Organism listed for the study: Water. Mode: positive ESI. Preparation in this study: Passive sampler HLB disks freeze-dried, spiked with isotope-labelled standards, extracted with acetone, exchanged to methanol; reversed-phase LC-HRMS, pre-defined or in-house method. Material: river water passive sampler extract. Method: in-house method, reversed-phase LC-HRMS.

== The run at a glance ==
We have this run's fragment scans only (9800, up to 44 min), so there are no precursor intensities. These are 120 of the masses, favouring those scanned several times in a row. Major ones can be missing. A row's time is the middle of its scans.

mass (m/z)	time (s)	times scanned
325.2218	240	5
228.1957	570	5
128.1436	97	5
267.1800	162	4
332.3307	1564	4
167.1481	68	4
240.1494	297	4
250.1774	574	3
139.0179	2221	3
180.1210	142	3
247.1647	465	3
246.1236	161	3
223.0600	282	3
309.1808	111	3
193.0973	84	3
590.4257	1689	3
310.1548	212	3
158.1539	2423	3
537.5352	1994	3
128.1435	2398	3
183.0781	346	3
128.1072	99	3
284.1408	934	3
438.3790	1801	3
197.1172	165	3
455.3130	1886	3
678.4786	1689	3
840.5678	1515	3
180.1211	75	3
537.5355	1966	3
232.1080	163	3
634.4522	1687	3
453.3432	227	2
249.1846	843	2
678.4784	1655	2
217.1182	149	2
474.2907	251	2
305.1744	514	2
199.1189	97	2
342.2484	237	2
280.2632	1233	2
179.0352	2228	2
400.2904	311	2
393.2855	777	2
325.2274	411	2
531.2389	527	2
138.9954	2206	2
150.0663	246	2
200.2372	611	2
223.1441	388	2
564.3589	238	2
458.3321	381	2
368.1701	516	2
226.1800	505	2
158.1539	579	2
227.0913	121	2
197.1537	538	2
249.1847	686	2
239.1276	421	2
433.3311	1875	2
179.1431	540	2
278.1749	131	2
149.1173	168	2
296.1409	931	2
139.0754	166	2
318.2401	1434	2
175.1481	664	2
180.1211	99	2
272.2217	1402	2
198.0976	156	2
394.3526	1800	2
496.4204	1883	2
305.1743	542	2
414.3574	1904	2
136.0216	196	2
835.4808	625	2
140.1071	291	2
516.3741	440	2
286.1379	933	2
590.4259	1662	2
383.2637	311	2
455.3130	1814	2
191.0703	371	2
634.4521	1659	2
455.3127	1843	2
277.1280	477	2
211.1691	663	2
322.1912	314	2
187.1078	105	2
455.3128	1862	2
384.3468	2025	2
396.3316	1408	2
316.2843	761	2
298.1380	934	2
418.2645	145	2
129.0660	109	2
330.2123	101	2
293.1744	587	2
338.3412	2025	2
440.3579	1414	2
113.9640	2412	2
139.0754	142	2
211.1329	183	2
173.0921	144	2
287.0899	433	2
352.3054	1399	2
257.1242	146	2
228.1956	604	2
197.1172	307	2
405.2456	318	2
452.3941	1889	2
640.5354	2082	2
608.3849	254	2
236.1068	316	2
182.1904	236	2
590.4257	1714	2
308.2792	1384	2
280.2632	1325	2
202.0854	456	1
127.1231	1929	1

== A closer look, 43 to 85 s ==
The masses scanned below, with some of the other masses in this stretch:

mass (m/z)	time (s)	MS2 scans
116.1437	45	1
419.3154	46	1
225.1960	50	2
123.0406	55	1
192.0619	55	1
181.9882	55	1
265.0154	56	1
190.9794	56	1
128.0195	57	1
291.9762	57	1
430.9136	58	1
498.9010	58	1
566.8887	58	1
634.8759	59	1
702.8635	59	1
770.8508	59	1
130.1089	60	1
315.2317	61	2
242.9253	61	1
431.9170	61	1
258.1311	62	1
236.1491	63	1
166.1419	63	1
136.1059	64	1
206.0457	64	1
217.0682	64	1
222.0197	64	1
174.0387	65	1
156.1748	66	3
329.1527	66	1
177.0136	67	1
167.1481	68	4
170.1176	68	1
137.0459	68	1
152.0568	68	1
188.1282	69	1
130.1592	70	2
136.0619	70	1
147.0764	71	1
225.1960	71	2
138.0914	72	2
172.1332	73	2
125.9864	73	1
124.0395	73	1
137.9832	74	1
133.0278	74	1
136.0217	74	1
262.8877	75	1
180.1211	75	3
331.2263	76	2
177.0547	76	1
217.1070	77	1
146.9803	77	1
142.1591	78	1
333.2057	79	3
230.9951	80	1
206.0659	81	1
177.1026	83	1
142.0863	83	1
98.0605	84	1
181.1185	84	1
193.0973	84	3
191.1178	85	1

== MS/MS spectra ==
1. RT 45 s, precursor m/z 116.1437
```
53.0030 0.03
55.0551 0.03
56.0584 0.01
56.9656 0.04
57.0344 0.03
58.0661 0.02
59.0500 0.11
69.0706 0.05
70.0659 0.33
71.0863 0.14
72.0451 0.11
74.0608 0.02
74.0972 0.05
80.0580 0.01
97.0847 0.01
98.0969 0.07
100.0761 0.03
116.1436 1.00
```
Tentative composition C7H18N+. This spectrum alone may not be enough to confirm it.

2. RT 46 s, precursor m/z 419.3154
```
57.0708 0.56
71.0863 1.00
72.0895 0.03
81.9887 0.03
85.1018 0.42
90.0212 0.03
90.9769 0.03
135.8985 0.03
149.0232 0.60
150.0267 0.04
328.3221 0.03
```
Likely formula C26H42O4 ([M+H]+, ion C26H43O4+). Likely class: Benzene and substituted derivatives.
Assigned peaks: m/z 57.0708 C4H9+; m/z 71.0863 C5H11+; m/z 85.1018 C6H13+; m/z 149.0232 C8H5O3+

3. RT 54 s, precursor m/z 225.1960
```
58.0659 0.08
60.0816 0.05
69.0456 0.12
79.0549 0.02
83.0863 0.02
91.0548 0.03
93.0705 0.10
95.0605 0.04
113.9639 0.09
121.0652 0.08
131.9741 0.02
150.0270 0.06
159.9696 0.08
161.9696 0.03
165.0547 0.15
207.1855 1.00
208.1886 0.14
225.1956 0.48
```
Likely formula C13H24N2O ([M+H]+, ion C13H25N2O+).
Structure candidates for C13H24N2O [M+H]+, most likely first: 1-(1H-imidazol-2-yl)decan-1-ol, CCCCCCCCCC(O)c1ncc[nH]1 (0.36); 1-(1H-imidazol-2-yl)decan-2-ol, CCCCCCCCC(O)Cc1ncc[nH]1 (0.12); CCCCCCCCCC(O)c1cnc[nH]1 (in silico) (0.04); something else (0.48)
Assigned peaks: m/z 58.0659 C3H8N+; m/z 60.0816 C3H10N+; m/z 69.0456 C3H5N2+; m/z 93.0705 C7H9+; m/z 95.0605 C5H7N2+; m/z 121.0652 C8H9O+; m/z 207.1855 C13H23N2+; m/z 225.1956 C13H25N2O+ (precursor)

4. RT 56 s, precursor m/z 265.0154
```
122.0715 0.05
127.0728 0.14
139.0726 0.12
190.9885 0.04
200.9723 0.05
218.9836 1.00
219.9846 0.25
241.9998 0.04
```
Reads as metal adduct ion.

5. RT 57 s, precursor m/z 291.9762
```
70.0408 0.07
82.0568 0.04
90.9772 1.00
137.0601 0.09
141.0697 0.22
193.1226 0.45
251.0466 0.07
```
No confident formula. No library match.

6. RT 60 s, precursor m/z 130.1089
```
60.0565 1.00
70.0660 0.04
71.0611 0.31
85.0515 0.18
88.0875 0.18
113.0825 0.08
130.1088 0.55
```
Likely formula C4H11N5 ([M+H]+, ion C4H12N5+). Likely class: Organonitrogen compounds.
Assigned peaks: m/z 71.0611 C3H7N2+; m/z 88.0875 C3H10N3+; m/z 113.0825 C4H9N4+; m/z 130.1088 C4H12N5+ (precursor)

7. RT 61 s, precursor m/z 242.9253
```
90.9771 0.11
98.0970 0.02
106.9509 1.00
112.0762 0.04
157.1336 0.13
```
Reads as inorganic or metal-containing ion.

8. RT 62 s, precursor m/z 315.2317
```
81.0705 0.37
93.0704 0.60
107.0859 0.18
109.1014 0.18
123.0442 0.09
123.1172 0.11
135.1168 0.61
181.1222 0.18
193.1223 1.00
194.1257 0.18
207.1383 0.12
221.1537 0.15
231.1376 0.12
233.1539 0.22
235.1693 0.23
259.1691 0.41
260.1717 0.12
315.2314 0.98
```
Likely formula C21H30O2 ([M+H]+, ion C21H31O2+).
Structure candidates for C21H30O2 [M+H]+, most likely first: delta9-Tetrahydrocannabinol, CCCCCc1cc(O)c2c(c1)OC(C)(C)C1CCC(C)=CC21 (0.21); Cannabidiol, C=C(C)C1CCC(C)=CC1c1c(O)cc(CCCCC)cc1O (0.19); Isotetrahydrocannabinol, C=C(C)C1CCC2(C)CC1c1c(O)cc(CCCCC)cc1O2 (0.04); C=C(C)C1CCC=C(C)C1c1c(O)cc(CCCCC)cc1O (0.04); CC=CC1CCC(C)=CC1c1c(O)cc(CCCCC)cc1O (0.04); something else (0.48)
Assigned peaks: m/z 81.0705 C6H9+; m/z 93.0704 C7H9+; m/z 107.0859 C8H11+; m/z 109.1014 C8H13+; m/z 123.0442 C7H7O2+; m/z 123.1172 C9H15+; m/z 135.1168 C10H15+; m/z 181.1222 C11H17O2+; m/z 193.1223 C12H17O2+; m/z 207.1383 C13H19O2+; m/z 221.1537 C14H21O2+; m/z 231.1376 C15H19O2+; m/z 233.1539 C15H21O2+; m/z 235.1693 C15H23O2+; m/z 259.1691 C17H23O2+; m/z 315.2314 C21H31O2+ (precursor)

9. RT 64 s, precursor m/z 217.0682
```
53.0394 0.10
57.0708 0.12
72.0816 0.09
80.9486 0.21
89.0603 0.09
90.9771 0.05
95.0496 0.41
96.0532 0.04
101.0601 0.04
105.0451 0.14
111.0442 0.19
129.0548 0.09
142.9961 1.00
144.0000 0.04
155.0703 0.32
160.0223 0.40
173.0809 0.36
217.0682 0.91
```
Tentative composition C7H14NaO6+. This spectrum alone may not be enough to confirm it.
Assigned peaks: m/z 53.0394 C4H5+; m/z 57.0708 C4H9+; m/z 89.0603 C4H9O2+; m/z 95.0496 C6H7O+; m/z 101.0601 C5H9O2+; m/z 111.0442 C6H7O2+; m/z 129.0548 C6H9O3+; m/z 142.9961 C3H4NaO5+; m/z 217.0682 C7H14NaO6+ (precursor)

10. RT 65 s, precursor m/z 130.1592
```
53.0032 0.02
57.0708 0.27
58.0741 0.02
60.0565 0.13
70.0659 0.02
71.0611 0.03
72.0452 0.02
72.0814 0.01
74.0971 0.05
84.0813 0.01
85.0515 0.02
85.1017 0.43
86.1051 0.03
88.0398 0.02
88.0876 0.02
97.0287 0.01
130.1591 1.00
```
Ion formula C8H20N+; adduct and structure open. Likely class: Organonitrogen compounds.
Assigned peaks: m/z 57.0708 C4H9+; m/z 74.0971 C4H12N+; m/z 85.1017 C6H13+; m/z 130.1591 C8H20N+ (precursor)

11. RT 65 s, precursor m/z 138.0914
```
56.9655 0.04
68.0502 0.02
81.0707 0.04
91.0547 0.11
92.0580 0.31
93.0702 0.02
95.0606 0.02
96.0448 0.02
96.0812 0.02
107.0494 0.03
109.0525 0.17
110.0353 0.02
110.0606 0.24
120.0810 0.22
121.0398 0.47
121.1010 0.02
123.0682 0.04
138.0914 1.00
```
Likely formula C8H11NO ([M+H]+, ion C8H12NO+).

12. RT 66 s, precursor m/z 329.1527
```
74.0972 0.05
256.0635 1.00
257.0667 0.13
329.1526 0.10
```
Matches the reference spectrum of tiapride. Formula C15H24N2O4S, ion [M+H]+, structure CCN(CC)CCNC(=O)c1cc(S(C)(=O)=O)ccc1OC. Compound class: Benzenoids > Benzene and substituted derivatives.
Assigned peaks: m/z 74.0972 C4H12N+ (*N(CC)CC); m/z 256.0635 C11H14NO4S+ (*CCNC(=O)c1cc(S(C)(=O)=O)ccc1OC); m/z 329.1526 C15H25N2O4S+ (precursor)

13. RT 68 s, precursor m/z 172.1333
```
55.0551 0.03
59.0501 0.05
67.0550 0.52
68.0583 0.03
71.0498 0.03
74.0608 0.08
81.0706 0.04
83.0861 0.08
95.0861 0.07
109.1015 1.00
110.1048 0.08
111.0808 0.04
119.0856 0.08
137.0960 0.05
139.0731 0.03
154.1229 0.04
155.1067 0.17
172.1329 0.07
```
Ion formula C9H18NO2+; adduct and structure open.
Assigned peaks: m/z 59.0501 C3H7O+; m/z 67.0550 C5H7+; m/z 83.0861 C6H11+; m/z 95.0861 C7H11+; m/z 109.1015 C8H13+; m/z 111.0808 C7H11O+; m/z 119.0856 C9H11+; m/z 137.0960 C9H13O+; m/z 155.1067 C9H15O2+; m/z 172.1329 C9H18NO2+ (precursor)

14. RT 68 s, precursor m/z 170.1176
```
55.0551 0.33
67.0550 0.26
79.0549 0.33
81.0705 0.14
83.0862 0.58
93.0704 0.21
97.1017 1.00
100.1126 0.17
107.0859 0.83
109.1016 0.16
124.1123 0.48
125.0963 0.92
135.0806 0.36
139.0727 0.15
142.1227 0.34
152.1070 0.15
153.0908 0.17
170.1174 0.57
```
Ion formula C9H16NO2+; adduct and structure open.
Assigned peaks: m/z 55.0551 C4H7+; m/z 67.0550 C5H7+; m/z 79.0549 C6H7+; m/z 81.0705 C6H9+; m/z 83.0862 C6H11+; m/z 93.0704 C7H9+; m/z 97.1017 C7H13+; m/z 100.1126 C6H14N+; m/z 107.0859 C8H11+; m/z 109.1016 C8H13+; m/z 124.1123 C8H14N+; m/z 125.0963 C8H13O+; m/z 135.0806 C9H11O+; m/z 142.1227 C8H16NO+; m/z 152.1070 C9H14NO+; m/z 153.0908 C9H13O2+; m/z 170.1174 C9H16NO2+ (precursor)

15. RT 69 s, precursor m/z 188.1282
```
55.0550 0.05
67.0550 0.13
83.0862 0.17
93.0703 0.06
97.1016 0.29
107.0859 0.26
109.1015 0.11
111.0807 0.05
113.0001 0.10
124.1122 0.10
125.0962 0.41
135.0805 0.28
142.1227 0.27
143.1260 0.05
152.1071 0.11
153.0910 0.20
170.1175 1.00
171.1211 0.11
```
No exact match. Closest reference: Azelaic acid, O=C(O)CCCCCCCC(=O)O ([M+H]+ 189.1121), shifted by -0.9840 (+HN -O). So [M+H]+ of C9H17NO3. The formula is firmer than the structure.
Assigned peaks: m/z 55.0550 C4H7+; m/z 67.0550 C5H7+; m/z 83.0862 C6H11+; m/z 93.0703 C7H9+; m/z 97.1016 C7H13+; m/z 107.0859 C8H11+; m/z 109.1015 C8H13+; m/z 124.1122 C8H14N+; m/z 125.0962 C8H13O+; m/z 135.0805 C9H11O+; m/z 142.1227 C8H16NO+; m/z 152.1071 C9H14NO+; m/z 153.0910 C9H13O2+; m/z 170.1175 C9H16NO2+

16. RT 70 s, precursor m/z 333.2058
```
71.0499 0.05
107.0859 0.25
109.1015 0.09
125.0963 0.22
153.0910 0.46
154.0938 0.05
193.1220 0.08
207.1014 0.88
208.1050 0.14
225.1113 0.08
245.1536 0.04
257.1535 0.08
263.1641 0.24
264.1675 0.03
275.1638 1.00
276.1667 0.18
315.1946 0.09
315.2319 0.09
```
[M+H]+ of C20H28O4; a weak lead is Cannabichromanon, CCCCCc1cc(O)c2c(c1)OC(C)(C)C(CCC(C)=O)C2=O or something close to it. Likely class: Benzopyrans.
Structure candidates for C20H28O4 [M+H]+, most likely first: Cannabichromanon, CCCCCc1cc(O)c2c(c1)OC(C)(C)C(CCC(C)=O)C2=O (0.47); something else (0.53)
Assigned peaks: m/z 71.0499 C4H7O+; m/z 107.0859 C8H11+; m/z 109.1015 C8H13+; m/z 125.0963 C8H13O+; m/z 153.0910 C9H13O2+; m/z 193.1220 C12H17O2+; m/z 207.1014 C12H15O3+; m/z 225.1113 C12H17O4+; m/z 245.1536 C16H21O2+; m/z 257.1535 C17H21O2+; m/z 263.1641 C16H23O3+; m/z 275.1638 C17H23O3+; m/z 315.1946 C20H27O3+

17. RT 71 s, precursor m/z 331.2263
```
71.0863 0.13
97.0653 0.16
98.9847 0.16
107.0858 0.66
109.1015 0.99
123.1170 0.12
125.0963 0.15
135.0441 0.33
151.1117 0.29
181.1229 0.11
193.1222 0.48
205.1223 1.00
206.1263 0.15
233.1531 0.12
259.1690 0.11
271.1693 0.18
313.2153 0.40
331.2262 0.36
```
Ion formula C21H31O3+; adduct and structure open.
Assigned peaks: m/z 71.0863 C5H11+; m/z 97.0653 C6H9O+; m/z 107.0858 C8H11+; m/z 109.1015 C8H13+; m/z 123.1170 C9H15+; m/z 125.0963 C8H13O+; m/z 135.0441 C8H7O2+; m/z 151.1117 C10H15O+; m/z 181.1229 C11H17O2+; m/z 193.1222 C12H17O2+; m/z 205.1223 C13H17O2+; m/z 233.1531 C15H21O2+; m/z 259.1690 C17H23O2+; m/z 271.1693 C18H23O2+; m/z 313.2153 C21H29O2+; m/z 331.2262 C21H31O3+ (precursor)

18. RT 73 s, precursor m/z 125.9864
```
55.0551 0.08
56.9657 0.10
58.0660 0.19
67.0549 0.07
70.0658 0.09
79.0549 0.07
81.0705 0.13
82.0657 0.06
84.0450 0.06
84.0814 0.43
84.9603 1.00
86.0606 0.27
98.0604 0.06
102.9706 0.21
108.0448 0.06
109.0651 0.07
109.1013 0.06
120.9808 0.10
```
Reads as inorganic or metal-containing ion.

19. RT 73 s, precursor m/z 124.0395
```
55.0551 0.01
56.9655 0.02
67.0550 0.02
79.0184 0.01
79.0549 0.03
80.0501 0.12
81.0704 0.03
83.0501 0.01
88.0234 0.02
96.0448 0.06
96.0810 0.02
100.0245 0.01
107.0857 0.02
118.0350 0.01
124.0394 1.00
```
[M+H]+ of C6H5NO2; best candidate, uncertain: nicotinic acid, O=C(O)c1cccnc1. Likely class: Pyridines and derivatives.
Structure candidates for C6H5NO2 [M+H]+, most likely first: nicotinic acid, O=C(O)c1cccnc1 (0.59); Isonicotinic acid, O=C(O)c1ccncc1 (0.10); 1,4-dihydrofuro[3,4-b]pyrrol-6-one, O=C1OCc2cc[nH]c21 (0.05); something else (0.26)
Assigned peaks: m/z 79.0184 C5H3O+; m/z 80.0501 C5H6N+; m/z 96.0448 C5H6NO+; m/z 124.0394 C6H6NO2+ (precursor)

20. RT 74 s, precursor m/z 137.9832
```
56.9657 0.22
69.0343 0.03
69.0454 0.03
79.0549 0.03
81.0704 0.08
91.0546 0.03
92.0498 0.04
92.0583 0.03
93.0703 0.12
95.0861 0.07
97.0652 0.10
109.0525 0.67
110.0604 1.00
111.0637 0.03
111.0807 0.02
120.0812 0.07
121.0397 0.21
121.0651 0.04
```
No confident formula. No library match.

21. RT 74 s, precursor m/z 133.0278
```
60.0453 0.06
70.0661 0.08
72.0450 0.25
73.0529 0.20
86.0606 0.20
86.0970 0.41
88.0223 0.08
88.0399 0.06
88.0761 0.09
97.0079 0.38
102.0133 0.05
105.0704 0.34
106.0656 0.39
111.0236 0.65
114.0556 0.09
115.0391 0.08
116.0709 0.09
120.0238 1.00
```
Losses from the precursor: 2 H2O to 97.0079. No confident formula. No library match.

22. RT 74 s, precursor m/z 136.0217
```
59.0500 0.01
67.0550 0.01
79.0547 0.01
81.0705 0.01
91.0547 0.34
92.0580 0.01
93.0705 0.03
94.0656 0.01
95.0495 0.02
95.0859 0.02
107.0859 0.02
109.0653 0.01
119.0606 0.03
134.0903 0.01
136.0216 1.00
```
No confident formula. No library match.

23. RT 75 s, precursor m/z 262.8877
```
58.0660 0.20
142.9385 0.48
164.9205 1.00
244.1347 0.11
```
Reads as inorganic or metal-containing ion.

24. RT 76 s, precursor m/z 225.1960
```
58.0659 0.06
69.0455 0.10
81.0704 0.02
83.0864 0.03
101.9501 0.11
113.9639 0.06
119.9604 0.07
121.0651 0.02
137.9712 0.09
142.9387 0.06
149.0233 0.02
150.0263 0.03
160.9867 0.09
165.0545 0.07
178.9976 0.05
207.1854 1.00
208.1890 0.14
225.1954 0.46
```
Likely formula C13H24N2O ([M+H]+, ion C13H25N2O+).
Assigned peaks: m/z 58.0659 C3H8N+; m/z 69.0455 C3H5N2+; m/z 207.1854 C13H23N2+; m/z 225.1954 C13H25N2O+ (precursor)

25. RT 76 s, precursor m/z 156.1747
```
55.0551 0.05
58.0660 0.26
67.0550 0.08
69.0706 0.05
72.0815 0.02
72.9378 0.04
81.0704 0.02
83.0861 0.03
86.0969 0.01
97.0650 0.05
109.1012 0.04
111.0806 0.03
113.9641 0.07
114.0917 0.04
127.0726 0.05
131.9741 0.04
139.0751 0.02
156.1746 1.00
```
Ion formula C10H22N+; adduct and structure open. This scan alone may not settle the call.
Assigned peaks: m/z 55.0551 C4H7+; m/z 58.0660 C3H8N+; m/z 67.0550 C5H7+; m/z 69.0706 C5H9+; m/z 72.0815 C4H10N+; m/z 81.0704 C6H9+; m/z 83.0861 C6H11+; m/z 86.0969 C5H12N+; m/z 156.1746 C10H22N+ (precursor)

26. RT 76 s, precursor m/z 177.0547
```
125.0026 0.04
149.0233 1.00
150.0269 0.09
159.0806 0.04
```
Monoethyl phthalate, CCOC(=O)c1ccccc1C(=O)O or a close isomer (C10H10O4, [M+H-H2O]+).
Structure candidates for C10H10O4 [M+H-H2O]+, most likely first: Monoethyl phthalate, CCOC(=O)c1ccccc1C(=O)O (0.46); something else (0.54)
Assigned peaks: m/z 149.0233 C8H5O3+

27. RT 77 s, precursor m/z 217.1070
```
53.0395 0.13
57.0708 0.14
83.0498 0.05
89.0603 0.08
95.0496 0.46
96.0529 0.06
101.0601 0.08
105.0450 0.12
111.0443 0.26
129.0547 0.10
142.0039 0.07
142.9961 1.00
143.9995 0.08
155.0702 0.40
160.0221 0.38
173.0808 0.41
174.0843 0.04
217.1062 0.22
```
Tentative composition C10H17O5+.
Assigned peaks: m/z 53.0395 C4H5+; m/z 57.0708 C4H9+; m/z 83.0498 C5H7O+; m/z 89.0603 C4H9O2+; m/z 95.0496 C6H7O+; m/z 101.0601 C5H9O2+; m/z 111.0443 C6H7O2+; m/z 129.0547 C6H9O3+; m/z 155.0702 C8H11O3+; m/z 173.0808 C8H13O4+; m/z 217.1062 C10H17O5+ (precursor)

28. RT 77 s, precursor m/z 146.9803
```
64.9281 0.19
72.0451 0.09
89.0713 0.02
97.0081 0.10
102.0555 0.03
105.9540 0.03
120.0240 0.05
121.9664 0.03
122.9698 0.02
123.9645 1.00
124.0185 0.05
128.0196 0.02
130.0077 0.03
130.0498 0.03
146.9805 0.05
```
Reads as inorganic or metal-containing ion.

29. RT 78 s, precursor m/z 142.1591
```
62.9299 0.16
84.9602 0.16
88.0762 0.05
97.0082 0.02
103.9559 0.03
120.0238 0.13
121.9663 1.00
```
Ion formula C9H20N+; adduct and structure open. This scan alone may not settle the call. Much of the strong signal is not assigned to this ion.

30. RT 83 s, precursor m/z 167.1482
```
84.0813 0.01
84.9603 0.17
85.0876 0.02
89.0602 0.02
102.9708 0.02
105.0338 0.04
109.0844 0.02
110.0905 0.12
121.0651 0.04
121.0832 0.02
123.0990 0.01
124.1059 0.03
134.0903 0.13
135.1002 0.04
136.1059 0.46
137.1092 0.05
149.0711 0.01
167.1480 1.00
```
Losses from the precursor: CH5N to 136.1059. No confident formula. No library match.

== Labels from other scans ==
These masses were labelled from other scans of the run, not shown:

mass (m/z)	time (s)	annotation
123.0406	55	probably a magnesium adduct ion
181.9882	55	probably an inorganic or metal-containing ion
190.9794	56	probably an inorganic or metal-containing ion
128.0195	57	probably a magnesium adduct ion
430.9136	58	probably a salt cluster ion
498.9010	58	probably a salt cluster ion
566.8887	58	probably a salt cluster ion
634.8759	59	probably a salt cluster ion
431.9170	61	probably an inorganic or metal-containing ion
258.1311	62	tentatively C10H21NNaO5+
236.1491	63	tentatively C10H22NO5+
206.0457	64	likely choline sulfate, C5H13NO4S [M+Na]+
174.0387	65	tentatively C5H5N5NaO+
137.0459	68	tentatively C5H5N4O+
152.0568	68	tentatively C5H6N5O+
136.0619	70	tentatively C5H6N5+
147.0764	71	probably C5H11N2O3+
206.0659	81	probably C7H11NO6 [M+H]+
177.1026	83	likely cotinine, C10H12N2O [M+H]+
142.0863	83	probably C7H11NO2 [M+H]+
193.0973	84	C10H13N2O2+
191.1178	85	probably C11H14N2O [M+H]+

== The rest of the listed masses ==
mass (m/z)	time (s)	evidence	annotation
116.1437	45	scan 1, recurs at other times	tentatively C7H18N+ (perhaps background, or a peak's tail)
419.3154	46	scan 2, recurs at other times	probably C26H42O4 [M+H]+ (perhaps background, or a peak's tail)
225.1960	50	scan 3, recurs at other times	probably C13H24N2O [M+H]+ (perhaps background, or a peak's tail)
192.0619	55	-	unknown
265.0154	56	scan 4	probably a metal adduct ion
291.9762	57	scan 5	unknown
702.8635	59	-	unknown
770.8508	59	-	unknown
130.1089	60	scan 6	probably C4H11N5 [M+H]+
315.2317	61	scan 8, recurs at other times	probably C21H30O2 [M+H]+ (perhaps background, or a peak's tail)
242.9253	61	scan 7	probably an inorganic or metal-containing ion
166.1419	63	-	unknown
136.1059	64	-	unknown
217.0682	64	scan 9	tentatively C7H14NaO6+
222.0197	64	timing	probably [M+K]+ of the molecule that gives 206.0457 (likely choline sulfate)
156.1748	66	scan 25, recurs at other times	probably C10H22N+ (perhaps background, or a peak's tail)
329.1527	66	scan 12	putatively tiapride, C15H24N2O4S [M+H]+
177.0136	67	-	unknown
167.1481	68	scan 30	unknown
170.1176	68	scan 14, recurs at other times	C9H16NO2+ (perhaps background, or a peak's tail)
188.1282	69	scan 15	probably C9H17NO3 [M+H]+
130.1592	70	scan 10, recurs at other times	C8H20N+ (perhaps background, or a peak's tail)
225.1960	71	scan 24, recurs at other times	probably C13H24N2O [M+H]+ (perhaps background, or a peak's tail)
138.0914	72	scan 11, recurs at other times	probably C8H11NO [M+H]+ (perhaps background, or a peak's tail)
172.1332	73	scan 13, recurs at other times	C9H18NO2+ (perhaps background, or a peak's tail)
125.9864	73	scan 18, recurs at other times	probably an inorganic or metal-containing ion (perhaps background, or a peak's tail)
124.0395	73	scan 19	tentatively nicotinic acid, C6H5NO2 [M+H]+
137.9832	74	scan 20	unknown
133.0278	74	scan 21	unknown
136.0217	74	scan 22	unknown
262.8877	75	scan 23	probably an inorganic or metal-containing ion
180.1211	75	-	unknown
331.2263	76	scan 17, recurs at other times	C21H31O3+ (perhaps background, or a peak's tail)
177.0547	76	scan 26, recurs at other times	Monoethyl phthalate or an isomer, C10H10O4 [M+H-H2O]+, usually a lab contaminant (perhaps background, or a peak's tail)
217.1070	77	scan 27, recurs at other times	tentatively C10H17O5+ (perhaps background, or a peak's tail)
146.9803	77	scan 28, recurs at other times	probably an inorganic or metal-containing ion (perhaps background, or a peak's tail)
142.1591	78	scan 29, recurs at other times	probably C9H20N+ (the spectrum may be mixed) (perhaps background, or a peak's tail)
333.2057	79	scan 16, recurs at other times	tentatively Cannabichromanon or an isomer, C20H28O4 [M+H]+ (perhaps background, or a peak's tail)
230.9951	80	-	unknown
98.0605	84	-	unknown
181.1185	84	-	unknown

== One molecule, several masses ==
- At 64 s, 2 masses probably come from one molecule, likely choline sulfate (C5H13NO4S): 206.0457 [M+Na]+ and 222.0197 [M+K]+.